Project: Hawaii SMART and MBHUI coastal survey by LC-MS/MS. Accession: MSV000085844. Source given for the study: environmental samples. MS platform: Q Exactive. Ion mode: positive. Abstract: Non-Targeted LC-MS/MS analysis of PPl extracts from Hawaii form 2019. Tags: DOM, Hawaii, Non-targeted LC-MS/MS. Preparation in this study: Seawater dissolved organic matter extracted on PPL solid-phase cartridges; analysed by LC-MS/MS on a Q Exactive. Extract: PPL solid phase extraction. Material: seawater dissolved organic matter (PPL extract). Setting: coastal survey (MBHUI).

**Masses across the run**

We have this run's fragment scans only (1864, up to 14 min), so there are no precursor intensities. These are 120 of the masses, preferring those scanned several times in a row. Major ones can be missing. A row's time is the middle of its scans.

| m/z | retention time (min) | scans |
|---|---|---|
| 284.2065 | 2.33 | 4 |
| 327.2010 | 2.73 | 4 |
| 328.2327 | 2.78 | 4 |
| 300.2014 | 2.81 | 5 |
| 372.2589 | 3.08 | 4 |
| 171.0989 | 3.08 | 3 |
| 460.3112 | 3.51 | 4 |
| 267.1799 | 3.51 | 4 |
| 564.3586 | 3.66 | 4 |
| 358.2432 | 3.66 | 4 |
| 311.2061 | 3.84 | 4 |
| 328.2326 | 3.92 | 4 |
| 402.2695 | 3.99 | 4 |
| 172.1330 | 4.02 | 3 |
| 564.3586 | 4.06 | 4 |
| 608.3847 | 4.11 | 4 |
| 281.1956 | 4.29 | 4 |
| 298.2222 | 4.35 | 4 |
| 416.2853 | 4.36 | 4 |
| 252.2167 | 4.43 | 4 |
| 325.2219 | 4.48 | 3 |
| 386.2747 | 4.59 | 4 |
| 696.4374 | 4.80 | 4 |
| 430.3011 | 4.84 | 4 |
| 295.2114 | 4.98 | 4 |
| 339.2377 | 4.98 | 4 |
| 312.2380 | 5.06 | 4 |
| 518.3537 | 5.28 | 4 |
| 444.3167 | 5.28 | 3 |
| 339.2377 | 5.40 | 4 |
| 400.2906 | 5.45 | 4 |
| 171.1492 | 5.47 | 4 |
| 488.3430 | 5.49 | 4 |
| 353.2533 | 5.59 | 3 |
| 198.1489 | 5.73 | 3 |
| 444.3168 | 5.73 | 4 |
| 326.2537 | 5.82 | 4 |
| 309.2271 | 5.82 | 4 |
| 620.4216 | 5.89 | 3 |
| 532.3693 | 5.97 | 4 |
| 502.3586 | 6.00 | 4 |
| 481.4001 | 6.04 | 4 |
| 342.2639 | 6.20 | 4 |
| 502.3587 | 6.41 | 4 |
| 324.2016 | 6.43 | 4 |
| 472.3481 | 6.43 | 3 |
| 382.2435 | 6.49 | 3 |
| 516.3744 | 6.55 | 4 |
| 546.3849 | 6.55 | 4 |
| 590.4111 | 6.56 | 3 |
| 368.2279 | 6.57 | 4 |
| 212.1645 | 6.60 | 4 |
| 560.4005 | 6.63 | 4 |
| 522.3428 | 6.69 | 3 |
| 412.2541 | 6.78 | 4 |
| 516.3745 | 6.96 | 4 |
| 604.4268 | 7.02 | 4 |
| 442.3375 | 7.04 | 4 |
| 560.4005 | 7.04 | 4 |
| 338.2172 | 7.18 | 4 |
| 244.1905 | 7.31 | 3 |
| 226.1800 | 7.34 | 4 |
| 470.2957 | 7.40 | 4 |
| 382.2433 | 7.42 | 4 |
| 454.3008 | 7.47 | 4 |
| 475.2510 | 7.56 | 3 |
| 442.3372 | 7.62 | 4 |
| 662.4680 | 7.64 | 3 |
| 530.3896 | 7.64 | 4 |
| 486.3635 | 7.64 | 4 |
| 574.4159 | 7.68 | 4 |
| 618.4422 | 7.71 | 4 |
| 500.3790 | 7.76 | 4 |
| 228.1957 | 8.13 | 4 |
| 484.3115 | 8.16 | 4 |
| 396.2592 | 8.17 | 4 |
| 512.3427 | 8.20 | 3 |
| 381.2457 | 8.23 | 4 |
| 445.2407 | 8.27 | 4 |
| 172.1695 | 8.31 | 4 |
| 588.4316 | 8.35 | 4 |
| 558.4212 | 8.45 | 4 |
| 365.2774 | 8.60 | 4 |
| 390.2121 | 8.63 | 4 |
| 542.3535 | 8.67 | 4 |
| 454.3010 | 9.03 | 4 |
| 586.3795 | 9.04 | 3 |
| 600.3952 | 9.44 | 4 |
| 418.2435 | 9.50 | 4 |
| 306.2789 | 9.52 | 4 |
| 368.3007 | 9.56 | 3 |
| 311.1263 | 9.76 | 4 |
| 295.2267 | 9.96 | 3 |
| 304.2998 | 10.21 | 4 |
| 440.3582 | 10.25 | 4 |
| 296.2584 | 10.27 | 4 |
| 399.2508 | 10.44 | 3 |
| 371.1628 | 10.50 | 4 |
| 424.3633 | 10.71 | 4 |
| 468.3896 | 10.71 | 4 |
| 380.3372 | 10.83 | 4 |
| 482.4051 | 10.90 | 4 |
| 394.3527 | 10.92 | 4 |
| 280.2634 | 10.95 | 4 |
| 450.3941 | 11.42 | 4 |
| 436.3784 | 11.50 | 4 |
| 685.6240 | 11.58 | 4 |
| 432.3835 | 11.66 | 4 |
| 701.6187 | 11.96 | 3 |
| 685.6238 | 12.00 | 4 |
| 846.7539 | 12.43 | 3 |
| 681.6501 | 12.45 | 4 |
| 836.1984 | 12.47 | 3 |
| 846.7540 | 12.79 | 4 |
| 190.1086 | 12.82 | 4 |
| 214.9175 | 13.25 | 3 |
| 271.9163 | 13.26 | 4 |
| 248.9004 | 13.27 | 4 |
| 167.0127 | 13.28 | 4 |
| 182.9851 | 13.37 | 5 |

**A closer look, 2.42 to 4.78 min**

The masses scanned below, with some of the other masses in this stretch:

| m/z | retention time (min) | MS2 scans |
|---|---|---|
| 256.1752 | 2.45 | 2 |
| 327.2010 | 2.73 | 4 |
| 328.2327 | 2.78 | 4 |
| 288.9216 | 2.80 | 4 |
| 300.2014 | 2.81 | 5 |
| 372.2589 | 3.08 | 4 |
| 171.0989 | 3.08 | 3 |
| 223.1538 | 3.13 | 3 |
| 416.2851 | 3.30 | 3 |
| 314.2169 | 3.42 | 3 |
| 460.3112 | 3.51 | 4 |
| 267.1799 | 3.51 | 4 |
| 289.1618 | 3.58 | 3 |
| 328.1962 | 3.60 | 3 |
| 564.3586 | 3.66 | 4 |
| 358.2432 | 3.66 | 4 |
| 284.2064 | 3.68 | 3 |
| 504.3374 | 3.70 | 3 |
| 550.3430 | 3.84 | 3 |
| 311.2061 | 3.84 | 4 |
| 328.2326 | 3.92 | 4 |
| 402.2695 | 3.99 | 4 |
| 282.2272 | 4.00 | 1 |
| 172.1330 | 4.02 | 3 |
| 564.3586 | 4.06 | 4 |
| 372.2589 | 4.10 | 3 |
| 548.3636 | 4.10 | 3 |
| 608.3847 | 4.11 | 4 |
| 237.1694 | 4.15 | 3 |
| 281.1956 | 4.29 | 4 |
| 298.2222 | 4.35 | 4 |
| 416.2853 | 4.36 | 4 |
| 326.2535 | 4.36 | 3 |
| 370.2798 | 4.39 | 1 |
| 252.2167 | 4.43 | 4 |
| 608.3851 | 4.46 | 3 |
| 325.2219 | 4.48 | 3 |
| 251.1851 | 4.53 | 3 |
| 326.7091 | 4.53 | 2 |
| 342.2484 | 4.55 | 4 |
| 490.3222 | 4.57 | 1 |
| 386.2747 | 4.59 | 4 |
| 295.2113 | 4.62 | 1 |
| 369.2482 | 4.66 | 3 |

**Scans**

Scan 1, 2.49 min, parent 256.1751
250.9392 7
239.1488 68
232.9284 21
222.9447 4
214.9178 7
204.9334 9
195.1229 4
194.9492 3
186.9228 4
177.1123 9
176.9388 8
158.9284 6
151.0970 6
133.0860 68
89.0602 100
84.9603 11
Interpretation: Likely pentaethylene glycol, OCCOCCOCCOCCOCCO (C10H22O6, [M+NH4]+).
Candidates for C10H22O6 [M+NH4]+, with the chance of each:
- pentaethylene glycol, OCCOCCOCCOCCOCCO, p=0.88
- none of these, p=0.12
Peaks:
- 89.0602 = C4H9O2+ (*CCOCCO)
- 133.0860 = C6H13O3+ (*CCOCCOCCO)
- 151.0970 = C6H15O4+ (*OCCOCCOCCO)
- 177.1123 = C8H17O4+ (*CCOCCOCCOCCO)
- 195.1229 = C8H19O5+ (*OCCOCCOCCOCCO)
- 239.1488 = C10H23O6+ (NH3 lost)

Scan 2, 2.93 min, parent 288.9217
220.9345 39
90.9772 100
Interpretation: Reads as inorganic or metal-containing ion.

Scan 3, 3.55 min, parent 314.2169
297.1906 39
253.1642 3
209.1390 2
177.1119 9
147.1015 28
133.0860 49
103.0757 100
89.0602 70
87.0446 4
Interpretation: Likely hexaethylene glycol monomethyl ether, COCCOCCOCCOCCOCCOCCO (C13H28O7, [M+NH4]+).
Candidates for C13H28O7 [M+NH4]+, with the chance of each:
- hexaethylene glycol monomethyl ether, COCCOCCOCCOCCOCCOCCO, p=0.80
- none of these, p=0.20
Peaks:
- 87.0446 = C4H7O2+
- 89.0602 = C4H9O2+
- 103.0757 = C5H11O2+ (*CCOCCOC)
- 133.0860 = C6H13O3+
- 147.1015 = C7H15O3+ (*CCOCCOCCOC)

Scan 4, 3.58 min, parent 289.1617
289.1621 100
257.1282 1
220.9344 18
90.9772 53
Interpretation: Composition C12H26NaO6+; not identified further. Another ion of the same compound would help confirm this.

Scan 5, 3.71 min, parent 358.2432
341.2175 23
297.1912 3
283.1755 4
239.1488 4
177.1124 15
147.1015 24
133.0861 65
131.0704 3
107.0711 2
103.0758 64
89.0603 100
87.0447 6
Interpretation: Likely COCCOCCOCCOCCOCCOCCOCCO (C15H32O8, [M+NH4]+).
Candidates for C15H32O8 [M+NH4]+, with the chance of each:
- COCCOCCOCCOCCOCCOCCOCCO, p=0.75
- none of these, p=0.25
Peaks:
- 87.0447 = C4H7O2+
- 89.0603 = C4H9O2+
- 103.0758 = C5H11O2+ (*CCOCCOC)
- 133.0861 = C6H13O3+
- 147.1015 = C7H15O3+ (*CCOCCOCCOC)
- 177.1124 = C8H17O4+
- 239.1488 = C10H23O6+ (*OCCOCCOCCOCCOCCO)
- 341.2175 = C15H33O8+ (NH3 lost)

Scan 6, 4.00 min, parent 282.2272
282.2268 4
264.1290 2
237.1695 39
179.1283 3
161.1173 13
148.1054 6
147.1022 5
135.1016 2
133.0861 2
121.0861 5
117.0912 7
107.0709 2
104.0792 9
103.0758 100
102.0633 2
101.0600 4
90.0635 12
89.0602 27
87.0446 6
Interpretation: Ion C13H32NO5+, likely [M+NH4]+ of C13H28O5; structure open.
Peaks:
- 87.0446 = C4H7O2+
- 89.0602 = C4H9O2+
- 101.0600 = C5H9O2+
- 103.0758 = C5H11O2+
- 117.0912 = C6H13O2+
- 121.0861 = C5H13O3+
- 147.1022 = C7H15O3+
- 237.1695 = C11H25O5+ (C2H7N lost)
- 282.2268 = C13H32NO5+ (precursor)

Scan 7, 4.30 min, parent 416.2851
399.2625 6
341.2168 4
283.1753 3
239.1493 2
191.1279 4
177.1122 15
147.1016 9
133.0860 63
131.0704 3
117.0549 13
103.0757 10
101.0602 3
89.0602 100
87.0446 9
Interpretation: Ion C18H42NO9+, likely [M+NH4]+ of C18H38O9; structure open. Class: Organooxygen compounds.
Candidates for C18H38O9 [M+NH4]+, with the chance of each:
- 3,6,9,12,15,18,21,24-octaoxahexacosan-1-ol, CCOCCOCCOCCOCCOCCOCCOCCOCCO, p=0.41
- none of these, p=0.59
Peaks:
- 87.0446 = C4H7O2+
- 89.0602 = C4H9O2+
- 103.0757 = C5H11O2+
- 117.0549 = C5H9O3+
- 133.0860 = C6H13O3+
- 147.1016 = C7H15O3+
- 177.1122 = C8H17O4+
- 191.1279 = C9H19O4+

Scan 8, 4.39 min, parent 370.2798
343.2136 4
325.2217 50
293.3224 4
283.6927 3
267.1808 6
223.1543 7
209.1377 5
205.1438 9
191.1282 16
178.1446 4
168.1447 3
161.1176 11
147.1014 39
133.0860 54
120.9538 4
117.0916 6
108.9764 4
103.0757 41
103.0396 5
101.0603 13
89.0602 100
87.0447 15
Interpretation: Best ion formula, uncertain: C17H40NO7+.
Candidates for C17H36O7 [M+NH4]+, with the chance of each:
- CCCCOCCOCCOCCOCCOCCOCCOC, p=0.18
- COCCOCCOCCOCCOCCOCCOC(C)(C)C, p=0.03
- none of these, p=0.79
Peaks:
- 87.0447 = C4H7O2+
- 89.0602 = C4H9O2+
- 101.0603 = C5H9O2+
- 103.0396 = C4H7O3+
- 103.0757 = C5H11O2+
- 117.0916 = C6H13O2+
- 133.0860 = C6H13O3+
- 147.1014 = C7H15O3+
- 161.1176 = C8H17O3+
- 191.1282 = C9H19O4+
- 223.1543 = C10H23O5+
- 267.1808 = C12H27O6+

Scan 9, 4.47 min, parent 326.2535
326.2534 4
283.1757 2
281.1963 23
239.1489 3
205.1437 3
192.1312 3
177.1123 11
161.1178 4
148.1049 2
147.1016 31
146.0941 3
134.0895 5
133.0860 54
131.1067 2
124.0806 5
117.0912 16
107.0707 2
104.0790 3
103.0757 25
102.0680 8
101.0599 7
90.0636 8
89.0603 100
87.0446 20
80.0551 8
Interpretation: Best ion formula, uncertain: C15H36NO6+.
Peaks:
- 87.0446 = C4H7O2+
- 89.0603 = C4H9O2+
- 101.0599 = C5H9O2+
- 103.0757 = C5H11O2+
- 117.0912 = C6H13O2+
- 133.0860 = C6H13O3+
- 147.1016 = C7H15O3+
- 177.1123 = C8H17O4+
- 281.1963 = C13H29O6+ (C2H7N lost)
- 326.2534 = C15H36NO6+ (precursor)

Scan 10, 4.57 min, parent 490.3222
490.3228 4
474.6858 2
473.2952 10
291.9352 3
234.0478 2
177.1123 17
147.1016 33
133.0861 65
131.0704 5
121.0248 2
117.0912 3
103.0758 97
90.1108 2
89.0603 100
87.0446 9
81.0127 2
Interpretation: Likely COCCOCCOCCOCCOCCOCCOCCOCCOCCOCCO (C21H44O11, [M+NH4]+).
Candidates for C21H44O11 [M+NH4]+, with the chance of each:
- COCCOCCOCCOCCOCCOCCOCCOCCOCCOCCO, p=0.75
- none of these, p=0.25
Peaks:
- 87.0446 = C4H7O2+
- 89.0603 = C4H9O2+
- 103.0758 = C5H11O2+ (*CCOCCOC)
- 131.0704 = C6H11O3+
- 133.0861 = C6H13O3+
- 147.1016 = C7H15O3+ (*CCOCCOCCOC)
- 177.1123 = C8H17O4+
- 490.3228 = C21H48NO11+ (precursor)

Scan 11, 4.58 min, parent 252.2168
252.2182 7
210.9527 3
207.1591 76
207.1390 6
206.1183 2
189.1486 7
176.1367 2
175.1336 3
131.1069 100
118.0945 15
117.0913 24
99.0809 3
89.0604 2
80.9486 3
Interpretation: Ion C12H30NO4+, likely [M+NH4]+ of C12H26O4; structure open.
Peaks:
- 117.0913 = C6H13O2+
- 131.1069 = C7H15O2+
- 189.1486 = C10H21O3+
- 207.1591 = C10H23O4+ (C2H7N lost)
- 252.2182 = C12H30NO4+ (precursor)

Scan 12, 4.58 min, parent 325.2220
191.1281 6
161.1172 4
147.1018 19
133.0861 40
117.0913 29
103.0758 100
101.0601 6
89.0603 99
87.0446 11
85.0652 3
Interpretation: Composition C15H33O7+; not identified further. Class: Organooxygen compounds.
Peaks:
- 87.0446 = C4H7O2+
- 89.0603 = C4H9O2+
- 101.0601 = C5H9O2+
- 103.0758 = C5H11O2+
- 117.0913 = C6H13O2+
- 133.0861 = C6H13O3+
- 147.1018 = C7H15O3+
- 191.1281 = C9H19O4+

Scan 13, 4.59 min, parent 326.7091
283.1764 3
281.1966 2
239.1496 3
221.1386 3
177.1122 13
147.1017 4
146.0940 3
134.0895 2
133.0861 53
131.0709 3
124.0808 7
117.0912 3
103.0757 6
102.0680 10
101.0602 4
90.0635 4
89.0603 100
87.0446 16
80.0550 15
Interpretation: By mass alone: 103.0757 C5H11O2+, 89.0603 C4H9O2+, 87.0446 C4H7O2+. No formula scored well. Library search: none.

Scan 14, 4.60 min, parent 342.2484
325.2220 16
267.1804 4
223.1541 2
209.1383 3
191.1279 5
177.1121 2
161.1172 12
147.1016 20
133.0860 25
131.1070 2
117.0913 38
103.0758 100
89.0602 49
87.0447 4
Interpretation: Ion C15H36NO7+, likely [M+NH4]+ of C15H32O7; structure open. Class: Organooxygen compounds.
Peaks:
- 87.0447 = C4H7O2+
- 89.0602 = C4H9O2+
- 103.0758 = C5H11O2+
- 117.0913 = C6H13O2+
- 133.0860 = C6H13O3+
- 147.1016 = C7H15O3+
- 161.1172 = C8H17O3+
- 267.1804 = C12H27O6+ (C3H9NO lost)
- 325.2220 = C15H33O7+ (NH3 lost)

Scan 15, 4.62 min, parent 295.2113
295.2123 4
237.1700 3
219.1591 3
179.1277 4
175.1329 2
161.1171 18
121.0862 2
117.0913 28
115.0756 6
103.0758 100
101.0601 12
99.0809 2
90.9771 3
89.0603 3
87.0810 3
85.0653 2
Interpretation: Ion C14H31O6+, likely [M+H]+ of C14H30O6; structure open. Class: Organooxygen compounds.
Candidates for C14H30O6 [M+H]+, with the chance of each:
- CC(O)COC(C)COC(C)COC(C)COCCO (in silico), p=0.14
- CC(O)COCC(C)OCCOC(C)COCC(C)O, p=0.03
- none of these, p=0.83
Peaks:
- 101.0601 = C5H9O2+
- 103.0758 = C5H11O2+
- 115.0756 = C6H11O2+
- 117.0913 = C6H13O2+
- 161.1171 = C8H17O3+
- 295.2123 = C14H31O6+ (precursor)

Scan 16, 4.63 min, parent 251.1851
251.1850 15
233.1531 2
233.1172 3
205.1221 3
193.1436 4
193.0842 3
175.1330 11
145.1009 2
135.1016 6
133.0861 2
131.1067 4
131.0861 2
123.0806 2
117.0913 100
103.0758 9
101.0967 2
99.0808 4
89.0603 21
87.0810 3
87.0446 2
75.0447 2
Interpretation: Ion C12H27O5+, likely [M+H]+ of C12H26O5; structure open. Class: Organooxygen compounds.
Candidates for C12H26O5 [M+H]+, with the chance of each:
- CC(O)COCC(C)OC(C)COCC(C)O, p=0.29
- Tetrapropylene glycol, CC(O)COC(C)COC(C)COC(C)CO, p=0.18
- CC(O)COC(C)COCC(C)OCC(C)O, p=0.17
- 1-[2-[2-(2-hydroxypropoxy)propoxy]propoxy]propan-2-ol, CC(O)COCC(C)OCC(C)OCC(C)O, p=0.09
- 3-[3-[3-(3-hydroxypropoxy)propoxy]propoxy]propan-1-ol, OCCCOCCCOCCCOCCCO, p=0.09
- none of these, p=0.18
Peaks:
- 89.0603 = C4H9O2+
- 99.0808 = C6H11O+
- 103.0758 = C5H11O2+
- 117.0913 = C6H13O2+
- 131.1067 = C7H15O2+
- 135.1016 = C6H15O3+
- 175.1330 = C9H19O3+ (C3H8O2 lost)
- 251.1850 = C12H27O5+ (precursor)

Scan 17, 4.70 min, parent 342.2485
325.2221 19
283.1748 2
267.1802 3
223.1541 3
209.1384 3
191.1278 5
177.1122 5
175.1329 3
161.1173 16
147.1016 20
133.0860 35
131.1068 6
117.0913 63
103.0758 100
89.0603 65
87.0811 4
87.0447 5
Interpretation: Ion C15H36NO7+, likely [M+NH4]+ of C15H32O7; structure open. Class: Organooxygen compounds.
Peaks:
- 87.0447 = C4H7O2+
- 87.0811 = C5H11O+
- 89.0603 = C4H9O2+
- 103.0758 = C5H11O2+
- 117.0913 = C6H13O2+
- 131.1068 = C7H15O2+
- 133.0860 = C6H13O3+
- 147.1016 = C7H15O3+
- 161.1173 = C8H17O3+
- 177.1122 = C8H17O4+
- 325.2221 = C15H33O7+ (NH3 lost)

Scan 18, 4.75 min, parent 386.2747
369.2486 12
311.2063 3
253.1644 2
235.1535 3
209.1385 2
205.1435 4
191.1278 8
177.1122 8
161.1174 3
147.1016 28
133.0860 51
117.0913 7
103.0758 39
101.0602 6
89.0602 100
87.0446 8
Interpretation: Ion C17H40NO8+, likely [M+NH4]+ of C17H36O8; structure open. Class: Organooxygen compounds.
Peaks:
- 87.0446 = C4H7O2+
- 89.0602 = C4H9O2+
- 101.0602 = C5H9O2+
- 103.0758 = C5H11O2+
- 117.0913 = C6H13O2+
- 133.0860 = C6H13O3+
- 147.1016 = C7H15O3+
- 177.1122 = C8H17O4+
- 191.1278 = C9H19O4+
- 369.2486 = C17H37O8+ (NH3 lost)

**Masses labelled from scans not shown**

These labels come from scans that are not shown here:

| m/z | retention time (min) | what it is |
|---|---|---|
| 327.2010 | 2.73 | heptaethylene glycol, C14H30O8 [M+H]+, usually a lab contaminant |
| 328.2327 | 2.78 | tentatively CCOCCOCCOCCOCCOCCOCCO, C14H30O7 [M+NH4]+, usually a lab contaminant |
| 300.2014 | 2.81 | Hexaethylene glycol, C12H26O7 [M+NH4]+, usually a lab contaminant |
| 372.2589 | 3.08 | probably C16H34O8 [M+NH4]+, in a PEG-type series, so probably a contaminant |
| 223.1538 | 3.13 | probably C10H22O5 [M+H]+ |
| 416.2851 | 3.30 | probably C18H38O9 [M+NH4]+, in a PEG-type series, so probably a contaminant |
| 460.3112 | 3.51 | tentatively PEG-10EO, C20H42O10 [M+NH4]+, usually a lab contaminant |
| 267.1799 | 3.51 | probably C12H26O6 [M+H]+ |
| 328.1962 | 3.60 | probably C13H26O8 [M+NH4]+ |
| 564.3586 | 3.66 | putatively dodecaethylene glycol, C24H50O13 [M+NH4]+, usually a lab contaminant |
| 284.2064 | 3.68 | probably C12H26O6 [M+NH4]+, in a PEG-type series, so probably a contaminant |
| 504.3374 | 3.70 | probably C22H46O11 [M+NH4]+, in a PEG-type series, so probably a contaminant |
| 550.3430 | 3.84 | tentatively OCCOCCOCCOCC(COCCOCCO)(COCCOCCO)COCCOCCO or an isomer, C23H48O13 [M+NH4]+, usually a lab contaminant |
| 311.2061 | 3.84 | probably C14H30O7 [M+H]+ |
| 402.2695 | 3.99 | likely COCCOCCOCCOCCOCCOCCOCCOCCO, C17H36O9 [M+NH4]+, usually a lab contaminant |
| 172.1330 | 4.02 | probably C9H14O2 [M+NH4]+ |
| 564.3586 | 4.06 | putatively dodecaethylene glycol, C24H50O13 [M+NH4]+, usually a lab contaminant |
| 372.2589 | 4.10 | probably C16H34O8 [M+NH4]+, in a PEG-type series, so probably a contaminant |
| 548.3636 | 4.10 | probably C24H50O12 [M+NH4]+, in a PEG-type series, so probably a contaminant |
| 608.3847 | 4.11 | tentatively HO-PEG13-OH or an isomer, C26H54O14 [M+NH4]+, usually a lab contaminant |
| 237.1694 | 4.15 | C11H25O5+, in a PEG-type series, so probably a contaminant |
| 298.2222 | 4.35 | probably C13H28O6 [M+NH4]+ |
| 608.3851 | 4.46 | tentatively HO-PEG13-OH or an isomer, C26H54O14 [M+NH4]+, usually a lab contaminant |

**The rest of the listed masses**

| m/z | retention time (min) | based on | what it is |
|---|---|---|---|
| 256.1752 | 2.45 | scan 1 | likely pentaethylene glycol, C10H22O6 [M+NH4]+, usually a lab contaminant |
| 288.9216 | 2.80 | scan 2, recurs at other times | probably an inorganic or metal-containing ion (perhaps background, or a peak's tail) |
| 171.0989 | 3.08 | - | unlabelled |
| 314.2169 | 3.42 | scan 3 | likely hexaethylene glycol monomethyl ether, C13H28O7 [M+NH4]+, usually a lab contaminant |
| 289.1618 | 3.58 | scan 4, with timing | probably [M+Na]+ of the molecule that gives 267.1799 (C12H26O6) |
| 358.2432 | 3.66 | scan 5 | likely COCCOCCOCCOCCOCCOCCOCCO, C15H32O8 [M+NH4]+, usually a lab contaminant |
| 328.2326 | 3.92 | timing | probably [M+NH4]+ of the molecule that gives 311.2061 (C14H30O7) |
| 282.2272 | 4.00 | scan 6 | probably C13H28O5 [M+NH4]+ |
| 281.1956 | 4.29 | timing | probably [M+H]+ of the molecule that gives 298.2222 (C13H28O6) |
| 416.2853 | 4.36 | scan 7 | probably C18H38O9 [M+NH4]+, in a PEG-type series, so probably a contaminant |
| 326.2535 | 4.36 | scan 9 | tentatively C15H36NO6+ |
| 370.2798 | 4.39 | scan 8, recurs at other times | tentatively C17H40NO7+ (perhaps background, or a peak's tail) |
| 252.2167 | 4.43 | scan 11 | probably C12H26O4 [M+NH4]+ |
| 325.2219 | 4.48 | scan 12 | C15H33O7+, in a PEG-type series, so probably a contaminant |
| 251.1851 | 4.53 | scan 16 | probably C12H26O5 [M+H]+, in a PEG-type series, so probably a contaminant |
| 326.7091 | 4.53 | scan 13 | unlabelled |
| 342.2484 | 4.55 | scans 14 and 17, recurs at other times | probably C15H32O7 [M+NH4]+ (perhaps background, or a peak's tail) |
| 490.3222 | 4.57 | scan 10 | likely COCCOCCOCCOCCOCCOCCOCCOCCOCCOCCO, C21H44O11 [M+NH4]+, usually a lab contaminant |
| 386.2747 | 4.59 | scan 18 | probably C17H36O8 [M+NH4]+, in a PEG-type series, so probably a contaminant |
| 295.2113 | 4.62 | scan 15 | probably C14H30O6 [M+H]+, in a PEG-type series, so probably a contaminant |
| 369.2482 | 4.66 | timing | probably [M+H]+ of the molecule that gives 386.2747 (C17H36O8), in a PEG-type series, so probably a contaminant |

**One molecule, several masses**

- At 3.51 min, 2 masses probably come from one molecule, C12H26O6: 267.1799 [M+H]+ and 289.1618 [M+Na]+.
- At 3.84 min, 2 masses probably come from one molecule, C14H30O7: 311.2061 [M+H]+ and 328.2326 [M+NH4]+.
- At 4.35 min, 2 masses probably come from one molecule, C13H28O6: 298.2222 [M+NH4]+ and 281.1956 [M+H]+.
- At 4.59 min, 2 masses probably come from one molecule, C17H36O8, in a PEG-type series, so probably a contaminant: 386.2747 [M+NH4]+ and 369.2482 [M+H]+.